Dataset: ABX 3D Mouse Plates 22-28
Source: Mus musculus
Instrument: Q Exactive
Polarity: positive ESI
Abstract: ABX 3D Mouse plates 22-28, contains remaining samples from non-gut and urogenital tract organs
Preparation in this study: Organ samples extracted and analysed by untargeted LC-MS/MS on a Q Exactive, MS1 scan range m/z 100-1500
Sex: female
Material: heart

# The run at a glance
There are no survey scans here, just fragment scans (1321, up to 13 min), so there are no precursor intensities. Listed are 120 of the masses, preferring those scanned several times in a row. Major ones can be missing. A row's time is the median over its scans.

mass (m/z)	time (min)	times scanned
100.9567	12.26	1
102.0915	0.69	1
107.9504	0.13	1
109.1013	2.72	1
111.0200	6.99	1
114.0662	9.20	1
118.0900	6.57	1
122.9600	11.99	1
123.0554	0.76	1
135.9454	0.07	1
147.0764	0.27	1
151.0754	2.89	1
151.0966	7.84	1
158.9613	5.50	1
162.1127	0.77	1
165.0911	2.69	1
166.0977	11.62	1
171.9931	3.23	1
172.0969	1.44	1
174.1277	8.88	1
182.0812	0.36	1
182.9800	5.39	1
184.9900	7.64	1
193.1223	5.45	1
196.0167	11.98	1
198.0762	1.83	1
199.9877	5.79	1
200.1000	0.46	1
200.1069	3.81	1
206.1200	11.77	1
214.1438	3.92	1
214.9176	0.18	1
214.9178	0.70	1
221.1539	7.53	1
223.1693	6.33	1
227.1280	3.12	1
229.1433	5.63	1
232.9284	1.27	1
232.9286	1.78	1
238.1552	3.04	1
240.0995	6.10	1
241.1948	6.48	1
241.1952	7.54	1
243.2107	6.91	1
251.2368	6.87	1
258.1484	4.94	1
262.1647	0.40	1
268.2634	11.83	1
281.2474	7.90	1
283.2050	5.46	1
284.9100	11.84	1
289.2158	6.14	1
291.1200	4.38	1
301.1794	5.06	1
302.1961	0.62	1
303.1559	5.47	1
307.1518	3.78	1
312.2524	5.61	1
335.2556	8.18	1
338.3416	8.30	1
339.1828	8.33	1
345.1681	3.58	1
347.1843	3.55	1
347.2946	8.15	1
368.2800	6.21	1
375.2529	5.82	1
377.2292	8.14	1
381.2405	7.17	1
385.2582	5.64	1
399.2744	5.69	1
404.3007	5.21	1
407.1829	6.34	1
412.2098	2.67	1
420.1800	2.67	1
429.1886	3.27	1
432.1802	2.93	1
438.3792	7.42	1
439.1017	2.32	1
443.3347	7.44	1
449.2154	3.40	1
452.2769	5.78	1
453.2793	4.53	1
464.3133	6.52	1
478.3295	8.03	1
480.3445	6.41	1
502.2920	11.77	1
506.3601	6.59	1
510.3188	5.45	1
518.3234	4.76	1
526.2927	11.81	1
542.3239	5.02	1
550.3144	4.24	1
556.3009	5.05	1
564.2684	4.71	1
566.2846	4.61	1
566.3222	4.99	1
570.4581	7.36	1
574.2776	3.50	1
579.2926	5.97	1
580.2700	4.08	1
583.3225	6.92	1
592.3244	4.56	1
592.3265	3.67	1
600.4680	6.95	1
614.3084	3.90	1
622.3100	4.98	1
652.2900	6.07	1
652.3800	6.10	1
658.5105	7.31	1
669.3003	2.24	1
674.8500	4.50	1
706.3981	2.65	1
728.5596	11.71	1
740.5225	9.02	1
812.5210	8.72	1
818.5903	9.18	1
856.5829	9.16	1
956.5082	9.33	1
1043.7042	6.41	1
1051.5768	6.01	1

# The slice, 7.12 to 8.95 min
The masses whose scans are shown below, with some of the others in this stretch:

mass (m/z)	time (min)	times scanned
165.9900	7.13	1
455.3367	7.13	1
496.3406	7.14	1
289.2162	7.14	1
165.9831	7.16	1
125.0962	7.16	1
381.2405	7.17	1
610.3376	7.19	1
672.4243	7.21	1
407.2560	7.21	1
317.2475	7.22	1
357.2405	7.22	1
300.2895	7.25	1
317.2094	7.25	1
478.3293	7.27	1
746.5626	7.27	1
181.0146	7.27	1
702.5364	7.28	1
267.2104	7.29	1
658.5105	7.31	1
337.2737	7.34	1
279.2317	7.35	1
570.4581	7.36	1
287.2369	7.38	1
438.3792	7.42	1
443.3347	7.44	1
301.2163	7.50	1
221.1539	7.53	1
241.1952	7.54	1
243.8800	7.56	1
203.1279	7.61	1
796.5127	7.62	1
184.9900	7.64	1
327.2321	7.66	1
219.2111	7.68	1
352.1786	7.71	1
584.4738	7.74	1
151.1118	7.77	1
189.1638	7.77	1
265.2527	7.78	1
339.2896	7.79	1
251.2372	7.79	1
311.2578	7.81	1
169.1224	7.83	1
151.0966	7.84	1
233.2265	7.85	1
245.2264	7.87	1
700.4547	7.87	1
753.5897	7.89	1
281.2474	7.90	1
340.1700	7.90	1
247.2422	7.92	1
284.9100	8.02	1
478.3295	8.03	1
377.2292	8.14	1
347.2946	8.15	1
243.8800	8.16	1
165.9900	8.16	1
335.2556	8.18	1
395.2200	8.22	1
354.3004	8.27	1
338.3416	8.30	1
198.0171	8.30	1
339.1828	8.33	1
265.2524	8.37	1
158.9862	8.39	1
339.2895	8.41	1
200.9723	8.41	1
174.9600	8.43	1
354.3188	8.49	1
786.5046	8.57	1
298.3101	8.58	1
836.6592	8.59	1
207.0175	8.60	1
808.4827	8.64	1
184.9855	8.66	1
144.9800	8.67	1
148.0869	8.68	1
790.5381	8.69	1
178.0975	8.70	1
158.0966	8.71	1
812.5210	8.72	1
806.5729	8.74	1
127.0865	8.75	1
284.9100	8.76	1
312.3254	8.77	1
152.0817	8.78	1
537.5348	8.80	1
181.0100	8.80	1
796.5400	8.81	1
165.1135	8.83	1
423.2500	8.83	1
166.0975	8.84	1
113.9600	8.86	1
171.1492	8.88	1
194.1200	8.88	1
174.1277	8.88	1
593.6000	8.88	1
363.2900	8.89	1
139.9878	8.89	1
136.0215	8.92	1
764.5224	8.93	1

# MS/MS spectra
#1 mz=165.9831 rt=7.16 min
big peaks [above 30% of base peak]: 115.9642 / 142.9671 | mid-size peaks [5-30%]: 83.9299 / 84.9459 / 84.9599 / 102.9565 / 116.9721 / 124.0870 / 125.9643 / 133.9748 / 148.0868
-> Reads as inorganic or metal-containing ion. Confidence 0.80.

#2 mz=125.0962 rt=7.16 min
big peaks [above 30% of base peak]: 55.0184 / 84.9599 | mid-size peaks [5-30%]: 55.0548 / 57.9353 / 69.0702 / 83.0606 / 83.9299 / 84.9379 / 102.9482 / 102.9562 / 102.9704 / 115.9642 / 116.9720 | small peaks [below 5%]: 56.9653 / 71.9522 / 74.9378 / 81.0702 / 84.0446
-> The ion is C8H13O+.

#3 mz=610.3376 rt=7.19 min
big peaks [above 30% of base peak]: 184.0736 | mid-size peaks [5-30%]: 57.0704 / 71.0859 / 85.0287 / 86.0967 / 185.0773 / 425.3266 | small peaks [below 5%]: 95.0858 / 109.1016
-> Tentatively the lipid PS 22:1;O (C28H52NO11P, [M+H]+). Confidence 0.77.
Peaks: 425.3266 C25H45O5+; 184.0736 C5H15NO4P+; 109.1016 C8H13+; 95.0858 C7H11+; 86.0967 C5H12N+; 85.0287 C4H5O2+; 71.0859 C5H11+; 57.0704 C4H9+

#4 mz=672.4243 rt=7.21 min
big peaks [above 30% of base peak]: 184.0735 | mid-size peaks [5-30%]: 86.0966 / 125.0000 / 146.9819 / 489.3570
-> Best ion formula, uncertain: C33H64NNaO9P+. Confidence 0.63.
Peaks: 146.9819 C2H5NaO4P+; 86.0966 C5H12N+

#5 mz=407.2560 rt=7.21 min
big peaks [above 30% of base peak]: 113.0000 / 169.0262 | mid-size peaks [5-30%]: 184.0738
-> Ion C20H40O6P+, likely [M+H]+ of C20H39O6P; structure open. Confidence 0.80.
Possible structures (probability): CCCCCCCCCCCCCCCC(=O)OCC1COP(=O)(OC)O1 as [M+H]+ (in silico) 0.16; CCCCCCCCCCCCCCCC(=O)OCC(O)COP(=O)(O)OC as [M+H-H2O]+ 0.09; not listed 0.75
Peaks: 169.0262 C4H10O5P+; 113.0000 CH6O4P+

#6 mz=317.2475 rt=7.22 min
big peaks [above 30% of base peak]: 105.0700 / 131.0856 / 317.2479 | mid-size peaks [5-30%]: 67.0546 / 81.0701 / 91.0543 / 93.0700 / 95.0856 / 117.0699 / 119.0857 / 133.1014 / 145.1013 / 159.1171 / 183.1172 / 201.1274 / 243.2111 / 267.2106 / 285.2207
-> Ion C21H33O2+, likely [M+H]+ of C21H32O2; structure open. Confidence 0.74.
Peaks: 317.2479 C21H33O2+ (precursor); 285.2207 C20H29O+; 267.2106 C20H27+; 243.2111 C18H27+; 201.1274 C14H17O+; 159.1171 C12H15+; 145.1013 C11H13+; 133.1014 C10H13+; 131.0856 C10H11+; 119.0857 C9H11+; 117.0699 C9H9+; 105.0700 C8H9+; 95.0856 C7H11+; 93.0700 C7H9+; 91.0543 C7H7+; 81.0701 C6H9+; 67.0546 C5H7+

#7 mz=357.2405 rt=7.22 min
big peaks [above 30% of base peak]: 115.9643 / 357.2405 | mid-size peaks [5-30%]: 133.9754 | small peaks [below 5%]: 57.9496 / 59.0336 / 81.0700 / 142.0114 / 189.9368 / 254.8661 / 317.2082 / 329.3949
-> Best ion formula, uncertain: C21H34NaO3+. This ion alone may not settle the call.

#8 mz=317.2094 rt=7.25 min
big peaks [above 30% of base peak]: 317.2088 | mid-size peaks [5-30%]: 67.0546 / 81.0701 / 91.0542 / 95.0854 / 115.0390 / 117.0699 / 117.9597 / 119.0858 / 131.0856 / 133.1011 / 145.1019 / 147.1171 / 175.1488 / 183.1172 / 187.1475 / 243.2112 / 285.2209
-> Ion C18H30NaO3+, likely [M+Na]+ of C18H30O3; structure open. This ion alone may not settle the call. Confidence 0.76.
Peaks: 317.2088 C18H30NaO3+ (precursor); 243.2112 C18H27+; 187.1475 C14H19+; 175.1488 C13H19+; 147.1171 C11H15+; 145.1019 C11H13+; 133.1011 C10H13+; 131.0856 C10H11+; 119.0858 C9H11+; 117.0699 C9H9+; 115.0390 C5H7O3+; 95.0854 C7H11+; 91.0542 C7H7+; 81.0701 C6H9+; 67.0546 C5H7+

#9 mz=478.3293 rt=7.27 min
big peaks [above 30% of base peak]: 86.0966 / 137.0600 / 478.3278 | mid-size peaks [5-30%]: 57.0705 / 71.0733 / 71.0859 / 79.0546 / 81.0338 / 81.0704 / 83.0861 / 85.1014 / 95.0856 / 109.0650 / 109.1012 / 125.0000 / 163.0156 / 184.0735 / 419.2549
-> Likely the lipid LPC 16:0 (C24H50NO7P, [M+H-H2O]+). Confidence 0.74.
Peaks: 478.3278 C24H49NO6P+ (precursor); 419.2549 C21H40O6P+; 184.0735 C5H15NO4P+; 163.0156 C5H8O4P+; 137.0600 C8H9O2+; 125.0000 C2H6O4P+; 109.1012 C8H13+; 109.0650 C7H9O+; 95.0856 C7H11+; 86.0966 C5H12N+; 85.1014 C6H13+; 83.0861 C6H11+; 81.0704 C6H9+; 81.0338 C5H5O+; 79.0546 C6H7+; 71.0859 C5H11+; 57.0705 C4H9+

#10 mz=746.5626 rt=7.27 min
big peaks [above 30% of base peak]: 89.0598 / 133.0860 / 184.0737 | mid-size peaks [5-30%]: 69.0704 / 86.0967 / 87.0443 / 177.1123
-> Small ions: 133.0860 C6H13O3+, 89.0598 C4H9O2+, 87.0443 C4H7O2+, 86.0967 C5H12N+, 69.0704 C5H9+.

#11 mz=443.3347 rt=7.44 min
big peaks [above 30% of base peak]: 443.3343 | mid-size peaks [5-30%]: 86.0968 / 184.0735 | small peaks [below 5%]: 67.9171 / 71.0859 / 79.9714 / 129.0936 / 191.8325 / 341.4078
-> Small ions: 86.0968 C5H12N+, 71.0859 C5H11+.

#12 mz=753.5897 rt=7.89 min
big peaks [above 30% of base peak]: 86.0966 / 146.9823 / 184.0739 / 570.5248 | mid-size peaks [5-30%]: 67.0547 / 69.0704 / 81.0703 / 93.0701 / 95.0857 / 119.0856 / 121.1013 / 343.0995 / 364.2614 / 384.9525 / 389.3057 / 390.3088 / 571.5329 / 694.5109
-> The ion is C41H83N2NaO6P+. A better scan would help confirm this. Confidence 0.90.
Peaks: 146.9823 C2H5NaO4P+; 121.1013 C9H13+; 119.0856 C9H11+; 95.0857 C7H11+; 93.0701 C7H9+; 86.0966 C5H12N+; 81.0703 C6H9+; 69.0704 C5H9+; 67.0547 C5H7+

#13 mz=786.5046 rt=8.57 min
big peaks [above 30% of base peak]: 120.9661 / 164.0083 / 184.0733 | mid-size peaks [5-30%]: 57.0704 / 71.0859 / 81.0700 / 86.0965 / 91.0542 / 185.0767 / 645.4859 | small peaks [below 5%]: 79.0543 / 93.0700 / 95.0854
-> Best ion formula, uncertain: C43H74NNaO8P+. Confidence 0.59.
Peaks: 164.0083 C2H8NNaO4P+; 95.0854 C7H11+; 93.0700 C7H9+; 91.0542 C7H7+; 86.0965 C5H12N+; 81.0700 C6H9+; 79.0543 C6H7+; 71.0859 C5H11+; 57.0704 C4H9+

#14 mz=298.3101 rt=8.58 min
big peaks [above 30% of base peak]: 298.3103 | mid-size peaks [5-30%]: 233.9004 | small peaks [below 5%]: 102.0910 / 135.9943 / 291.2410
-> Best ion formula, uncertain: C19H40NO+.

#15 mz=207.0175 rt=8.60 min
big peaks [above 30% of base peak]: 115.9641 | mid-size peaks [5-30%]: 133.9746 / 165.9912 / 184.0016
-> Reads as inorganic or metal-containing ion. A better scan would help confirm this. Confidence 0.78.

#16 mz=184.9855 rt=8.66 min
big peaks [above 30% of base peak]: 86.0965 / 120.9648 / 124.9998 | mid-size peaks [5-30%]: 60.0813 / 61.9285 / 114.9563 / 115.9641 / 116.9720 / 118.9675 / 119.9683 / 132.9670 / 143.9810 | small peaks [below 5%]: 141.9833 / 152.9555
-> Reads as inorganic or metal-containing ion. Confidence 0.80.

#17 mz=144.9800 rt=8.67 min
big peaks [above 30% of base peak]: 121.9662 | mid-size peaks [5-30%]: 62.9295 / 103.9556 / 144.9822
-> Reads as inorganic or metal-containing ion. A better scan would help confirm this. Confidence 0.78.

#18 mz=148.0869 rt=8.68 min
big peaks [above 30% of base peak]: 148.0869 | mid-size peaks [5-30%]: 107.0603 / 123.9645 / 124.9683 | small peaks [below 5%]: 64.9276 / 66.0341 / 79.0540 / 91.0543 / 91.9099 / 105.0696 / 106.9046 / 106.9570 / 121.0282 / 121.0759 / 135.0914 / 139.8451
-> Best ion formula, uncertain: C8H10N3+.

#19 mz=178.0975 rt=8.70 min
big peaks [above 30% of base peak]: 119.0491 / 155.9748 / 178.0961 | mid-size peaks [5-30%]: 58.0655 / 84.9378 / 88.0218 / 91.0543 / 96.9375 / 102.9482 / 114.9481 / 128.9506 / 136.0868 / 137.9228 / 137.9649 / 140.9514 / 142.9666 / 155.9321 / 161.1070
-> Mass differences fit C2H2O to 136.0868. Small ions: 136.0868 C7H10N3+, 91.0543 C7H7+, 58.0655 C3H8N+.

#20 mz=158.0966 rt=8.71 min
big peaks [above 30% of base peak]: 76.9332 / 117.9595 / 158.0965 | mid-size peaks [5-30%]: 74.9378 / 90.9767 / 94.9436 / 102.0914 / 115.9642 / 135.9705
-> Reads as inorganic or metal-containing ion. Confidence 0.80.

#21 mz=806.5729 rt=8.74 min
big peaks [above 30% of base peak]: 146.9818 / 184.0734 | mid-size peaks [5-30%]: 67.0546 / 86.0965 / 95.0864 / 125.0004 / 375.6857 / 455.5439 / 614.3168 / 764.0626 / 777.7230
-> Tentatively the lipid PC 38:6 (C46H80NO8P, [M+H]+). This ion alone may not settle the call. Confidence 0.59.
Peaks: 184.0734 C5H15NO4P+; 125.0004 C2H6O4P+; 95.0864 C7H11+; 86.0965 C5H12N+; 67.0546 C5H7+

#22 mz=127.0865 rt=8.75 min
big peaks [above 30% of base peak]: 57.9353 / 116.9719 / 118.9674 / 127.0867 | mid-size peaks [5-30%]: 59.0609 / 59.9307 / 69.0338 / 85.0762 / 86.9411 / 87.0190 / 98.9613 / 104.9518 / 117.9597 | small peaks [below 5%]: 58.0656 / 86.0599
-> Ion C6H11N2O+, likely [M+H]+ of C6H10N2O; structure open. Some main peaks are unassigned, so the spectrum may be mixed.

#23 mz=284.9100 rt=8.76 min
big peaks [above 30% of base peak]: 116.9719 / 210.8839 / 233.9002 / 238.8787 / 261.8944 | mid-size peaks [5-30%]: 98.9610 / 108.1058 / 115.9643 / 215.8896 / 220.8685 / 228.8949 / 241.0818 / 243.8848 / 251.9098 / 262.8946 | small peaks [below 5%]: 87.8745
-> Reads as inorganic or metal-containing ion. Confidence 0.80.

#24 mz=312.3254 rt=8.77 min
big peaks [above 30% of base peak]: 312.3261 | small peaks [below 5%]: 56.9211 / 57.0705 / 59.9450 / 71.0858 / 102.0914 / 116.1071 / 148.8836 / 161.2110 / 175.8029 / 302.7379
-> Best ion formula, uncertain: C20H42NO+.

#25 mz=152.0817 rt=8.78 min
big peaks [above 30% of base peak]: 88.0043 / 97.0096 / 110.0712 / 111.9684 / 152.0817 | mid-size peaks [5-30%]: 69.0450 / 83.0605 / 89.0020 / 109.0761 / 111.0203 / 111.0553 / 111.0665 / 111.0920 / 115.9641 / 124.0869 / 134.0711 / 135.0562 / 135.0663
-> Best ion formula, uncertain: C7H10N3O+.

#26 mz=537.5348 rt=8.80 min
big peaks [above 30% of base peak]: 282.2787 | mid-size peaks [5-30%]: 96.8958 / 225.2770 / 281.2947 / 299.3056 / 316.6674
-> [M+H]+ of C34H68N2O2; probably N-[2-(hexadecanoylamino)ethyl]hexadecanamide, CCCCCCCCCCCCCCCC(=O)NCCNC(=O)CCCCCCCCCCCCCCC or a near isomer. Confidence 0.72.
Peaks: 299.3056 C18H39N2O+; 282.2787 C18H36NO+; 281.2947 C18H37N2+

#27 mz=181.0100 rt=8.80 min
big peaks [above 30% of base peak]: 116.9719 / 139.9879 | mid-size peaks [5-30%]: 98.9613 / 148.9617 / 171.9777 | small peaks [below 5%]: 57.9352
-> Reads as inorganic or metal-containing ion. Confidence 0.80.

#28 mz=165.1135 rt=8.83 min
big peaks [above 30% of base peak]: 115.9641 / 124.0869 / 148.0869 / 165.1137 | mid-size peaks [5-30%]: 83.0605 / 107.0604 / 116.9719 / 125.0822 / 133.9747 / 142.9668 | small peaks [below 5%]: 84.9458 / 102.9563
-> Best ion formula, uncertain: C8H13N4+. Some main peaks are unassigned, so the spectrum may be mixed.

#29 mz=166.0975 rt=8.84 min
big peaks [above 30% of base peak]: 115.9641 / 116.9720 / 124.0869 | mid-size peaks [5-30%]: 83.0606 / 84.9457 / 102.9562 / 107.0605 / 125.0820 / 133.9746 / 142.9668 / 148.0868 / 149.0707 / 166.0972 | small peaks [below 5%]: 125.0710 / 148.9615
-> Best ion formula, uncertain: C8H12N3O+. A better scan would help confirm this. Some main peaks are unassigned, so the spectrum may be mixed.

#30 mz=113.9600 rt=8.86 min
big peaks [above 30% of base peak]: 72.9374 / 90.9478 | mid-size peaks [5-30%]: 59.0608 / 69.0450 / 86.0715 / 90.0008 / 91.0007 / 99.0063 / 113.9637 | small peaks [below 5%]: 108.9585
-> Reads as inorganic or metal-containing ion. A better scan would help confirm this. Confidence 0.78.

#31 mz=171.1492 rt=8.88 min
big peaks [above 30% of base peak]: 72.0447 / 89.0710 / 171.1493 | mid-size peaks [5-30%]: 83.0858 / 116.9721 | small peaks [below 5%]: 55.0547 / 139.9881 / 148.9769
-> [M+H]+ of C9H18N2O; best candidate, uncertain: 3-Cyclohexyl-1,1-dimethylurea, CN(C)C(=O)NC1CCCCC1. Confidence 0.58.
Possible structures for C9H18N2O [M+H]+ (probability): 3-Cyclohexyl-1,1-dimethylurea, CN(C)C(=O)NC1CCCCC1 0.58; not listed 0.42
Peaks: 171.1493 C9H19N2O+ (precursor); 89.0710 C3H9N2O+; 83.0858 C6H11+; 72.0447 C3H6NO+; 55.0547 C4H7+

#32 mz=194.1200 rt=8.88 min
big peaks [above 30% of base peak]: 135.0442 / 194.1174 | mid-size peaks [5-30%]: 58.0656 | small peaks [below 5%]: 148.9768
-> Ion C11H16NO2+, likely [M+H]+ of C11H15NO2; structure open. Confidence 0.87.
Possible structures for C11H15NO2 [M+H]+ (probability): Butyl 4-aminobenzoate, CCCCOC(=O)c1ccc(N)cc1 0.35; pentyl pyridine-4-carboxylate, CCCCCOC(=O)c1ccncc1 0.04; not listed 0.61
Peaks: 194.1174 C11H16NO2+ (precursor); 135.0442 C8H7O2+; 58.0656 C3H8N+

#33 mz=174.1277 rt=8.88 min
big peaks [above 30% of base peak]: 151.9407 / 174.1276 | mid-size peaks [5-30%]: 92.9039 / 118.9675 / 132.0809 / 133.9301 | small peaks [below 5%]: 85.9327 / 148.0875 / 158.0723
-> Best ion formula, uncertain: C12H16N+. A better scan would help confirm this.

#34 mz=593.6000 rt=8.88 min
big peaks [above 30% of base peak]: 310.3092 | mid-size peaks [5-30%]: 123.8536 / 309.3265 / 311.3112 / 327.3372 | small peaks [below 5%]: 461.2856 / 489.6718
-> The ion is C38H77N2O2+.

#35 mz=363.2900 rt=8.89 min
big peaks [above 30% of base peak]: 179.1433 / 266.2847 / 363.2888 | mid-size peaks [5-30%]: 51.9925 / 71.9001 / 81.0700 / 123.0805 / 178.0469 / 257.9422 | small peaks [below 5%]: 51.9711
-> Best ion formula, uncertain: C23H39O3+. A better scan would help confirm this. Confidence 0.70.
Peaks: 363.2888 C23H39O3+ (precursor); 179.1433 C12H19O+; 123.0805 C8H11O+; 81.0700 C6H9+

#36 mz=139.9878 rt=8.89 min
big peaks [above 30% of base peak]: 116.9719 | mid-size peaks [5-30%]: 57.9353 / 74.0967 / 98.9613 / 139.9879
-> Reads as inorganic or metal-containing ion. A better scan would help confirm this. Confidence 0.78.

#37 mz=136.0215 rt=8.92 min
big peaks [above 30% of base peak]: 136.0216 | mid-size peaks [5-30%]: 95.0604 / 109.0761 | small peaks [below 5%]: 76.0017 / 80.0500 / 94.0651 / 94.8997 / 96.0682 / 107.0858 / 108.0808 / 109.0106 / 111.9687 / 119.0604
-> No confident match or formula.

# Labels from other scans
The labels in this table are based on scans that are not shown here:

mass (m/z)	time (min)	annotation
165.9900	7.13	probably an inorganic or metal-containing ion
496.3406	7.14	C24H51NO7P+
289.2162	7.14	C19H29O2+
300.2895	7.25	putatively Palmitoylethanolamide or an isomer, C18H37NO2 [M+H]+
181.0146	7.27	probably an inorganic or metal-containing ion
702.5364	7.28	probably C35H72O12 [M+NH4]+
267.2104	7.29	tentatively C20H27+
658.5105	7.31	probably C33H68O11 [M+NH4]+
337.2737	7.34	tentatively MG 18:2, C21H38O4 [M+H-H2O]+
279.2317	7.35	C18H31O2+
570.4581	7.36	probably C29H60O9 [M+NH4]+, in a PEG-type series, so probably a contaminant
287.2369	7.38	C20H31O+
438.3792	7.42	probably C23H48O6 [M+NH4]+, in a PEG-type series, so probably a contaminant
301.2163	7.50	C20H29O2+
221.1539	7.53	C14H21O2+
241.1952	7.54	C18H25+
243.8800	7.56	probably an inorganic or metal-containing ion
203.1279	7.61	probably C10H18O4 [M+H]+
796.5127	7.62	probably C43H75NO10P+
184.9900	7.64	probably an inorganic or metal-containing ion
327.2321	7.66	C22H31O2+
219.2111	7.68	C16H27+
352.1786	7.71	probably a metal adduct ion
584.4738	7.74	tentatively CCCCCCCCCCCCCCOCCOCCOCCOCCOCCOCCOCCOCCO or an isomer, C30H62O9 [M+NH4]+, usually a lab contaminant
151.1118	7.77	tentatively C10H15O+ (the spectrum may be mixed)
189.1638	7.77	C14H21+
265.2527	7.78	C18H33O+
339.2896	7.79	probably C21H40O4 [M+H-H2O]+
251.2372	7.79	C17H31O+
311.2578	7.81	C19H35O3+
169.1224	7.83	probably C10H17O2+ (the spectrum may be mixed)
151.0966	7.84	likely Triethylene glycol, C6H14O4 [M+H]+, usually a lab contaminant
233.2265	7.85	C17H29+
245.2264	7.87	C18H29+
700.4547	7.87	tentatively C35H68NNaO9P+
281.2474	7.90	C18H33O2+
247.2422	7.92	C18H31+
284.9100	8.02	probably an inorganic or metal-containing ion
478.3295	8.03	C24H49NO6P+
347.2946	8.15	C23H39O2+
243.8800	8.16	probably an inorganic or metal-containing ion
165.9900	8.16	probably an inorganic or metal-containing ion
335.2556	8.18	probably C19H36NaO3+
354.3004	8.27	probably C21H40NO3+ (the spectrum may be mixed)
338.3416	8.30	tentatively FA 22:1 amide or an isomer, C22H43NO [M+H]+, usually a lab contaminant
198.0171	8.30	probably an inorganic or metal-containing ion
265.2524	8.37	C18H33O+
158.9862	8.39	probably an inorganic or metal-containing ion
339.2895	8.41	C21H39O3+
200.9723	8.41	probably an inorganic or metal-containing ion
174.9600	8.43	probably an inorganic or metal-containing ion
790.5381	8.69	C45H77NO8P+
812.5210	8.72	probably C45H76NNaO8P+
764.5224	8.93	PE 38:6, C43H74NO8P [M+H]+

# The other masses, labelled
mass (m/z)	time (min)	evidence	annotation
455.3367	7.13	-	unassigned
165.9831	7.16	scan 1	probably an inorganic or metal-containing ion
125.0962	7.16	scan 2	probably C8H13O+
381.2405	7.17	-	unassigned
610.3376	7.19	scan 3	tentatively PS 22:1;O, C28H52NO11P [M+H]+
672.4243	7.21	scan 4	tentatively C33H64NNaO9P+
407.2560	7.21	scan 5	probably C20H39O6P [M+H]+
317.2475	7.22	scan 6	probably C21H32O2 [M+H]+
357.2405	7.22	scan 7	tentatively C21H34NaO3+
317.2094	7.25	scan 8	probably C18H30O3 [M+Na]+
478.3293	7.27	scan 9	likely LPC 16:0, C24H50NO7P [M+H-H2O]+
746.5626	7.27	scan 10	unassigned
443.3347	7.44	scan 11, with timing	probably [M+Na]+ of the molecule that gives 438.3792 (C23H48O6), in a PEG-type series, so probably a contaminant
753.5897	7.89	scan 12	probably C41H83N2NaO6P+
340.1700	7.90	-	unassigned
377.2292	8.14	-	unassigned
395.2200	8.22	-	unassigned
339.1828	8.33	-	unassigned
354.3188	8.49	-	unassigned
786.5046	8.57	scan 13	tentatively C43H74NNaO8P+
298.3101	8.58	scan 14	tentatively C19H40NO+
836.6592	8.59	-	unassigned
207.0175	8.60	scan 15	probably an inorganic or metal-containing ion
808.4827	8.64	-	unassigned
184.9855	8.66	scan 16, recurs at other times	probably an inorganic or metal-containing ion (perhaps background, or a peak's tail)
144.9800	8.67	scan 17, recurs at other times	probably an inorganic or metal-containing ion (perhaps background, or a peak's tail)
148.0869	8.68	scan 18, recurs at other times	tentatively C8H10N3+ (perhaps background, or a peak's tail)
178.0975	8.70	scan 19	unassigned
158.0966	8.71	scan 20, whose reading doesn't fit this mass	unassigned
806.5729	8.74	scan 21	tentatively PC 38:6, C46H80NO8P [M+H]+
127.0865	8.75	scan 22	probably C6H10N2O [M+H]+ (the spectrum may be mixed)
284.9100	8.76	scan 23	probably an inorganic or metal-containing ion
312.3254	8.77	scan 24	tentatively C20H42NO+
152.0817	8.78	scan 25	tentatively C7H10N3O+
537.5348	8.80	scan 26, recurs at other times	likely N-[2-(hexadecanoylamino)ethyl]hexadecanamide or an isomer, C34H68N2O2 [M+H]+, usually a lab contaminant (perhaps background, or a peak's tail)
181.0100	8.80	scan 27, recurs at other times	probably an inorganic or metal-containing ion (perhaps background, or a peak's tail)
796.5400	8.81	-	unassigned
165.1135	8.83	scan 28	tentatively C8H13N4+ (the spectrum may be mixed)
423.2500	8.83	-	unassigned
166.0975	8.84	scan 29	tentatively C8H12N3O+ (the spectrum may be mixed)
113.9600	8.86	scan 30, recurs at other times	probably an inorganic or metal-containing ion (perhaps background, or a peak's tail)
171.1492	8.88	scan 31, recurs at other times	tentatively 3-Cyclohexyl-1,1-dimethylurea, C9H18N2O [M+H]+ (perhaps background, or a peak's tail)
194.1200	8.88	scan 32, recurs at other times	probably C11H15NO2 [M+H]+ (perhaps background, or a peak's tail)
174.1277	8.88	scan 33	tentatively C12H16N+
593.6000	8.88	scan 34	probably C38H77N2O2+
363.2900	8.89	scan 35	tentatively C23H39O3+
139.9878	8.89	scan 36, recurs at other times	probably an inorganic or metal-containing ion (perhaps background, or a peak's tail)
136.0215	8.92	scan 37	unassigned

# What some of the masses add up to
- At 7.42 min, 2 masses probably come from one molecule, C23H48O6, in a PEG-type series, so probably a contaminant: 438.3792 [M+NH4]+ and 443.3347 [M+Na]+.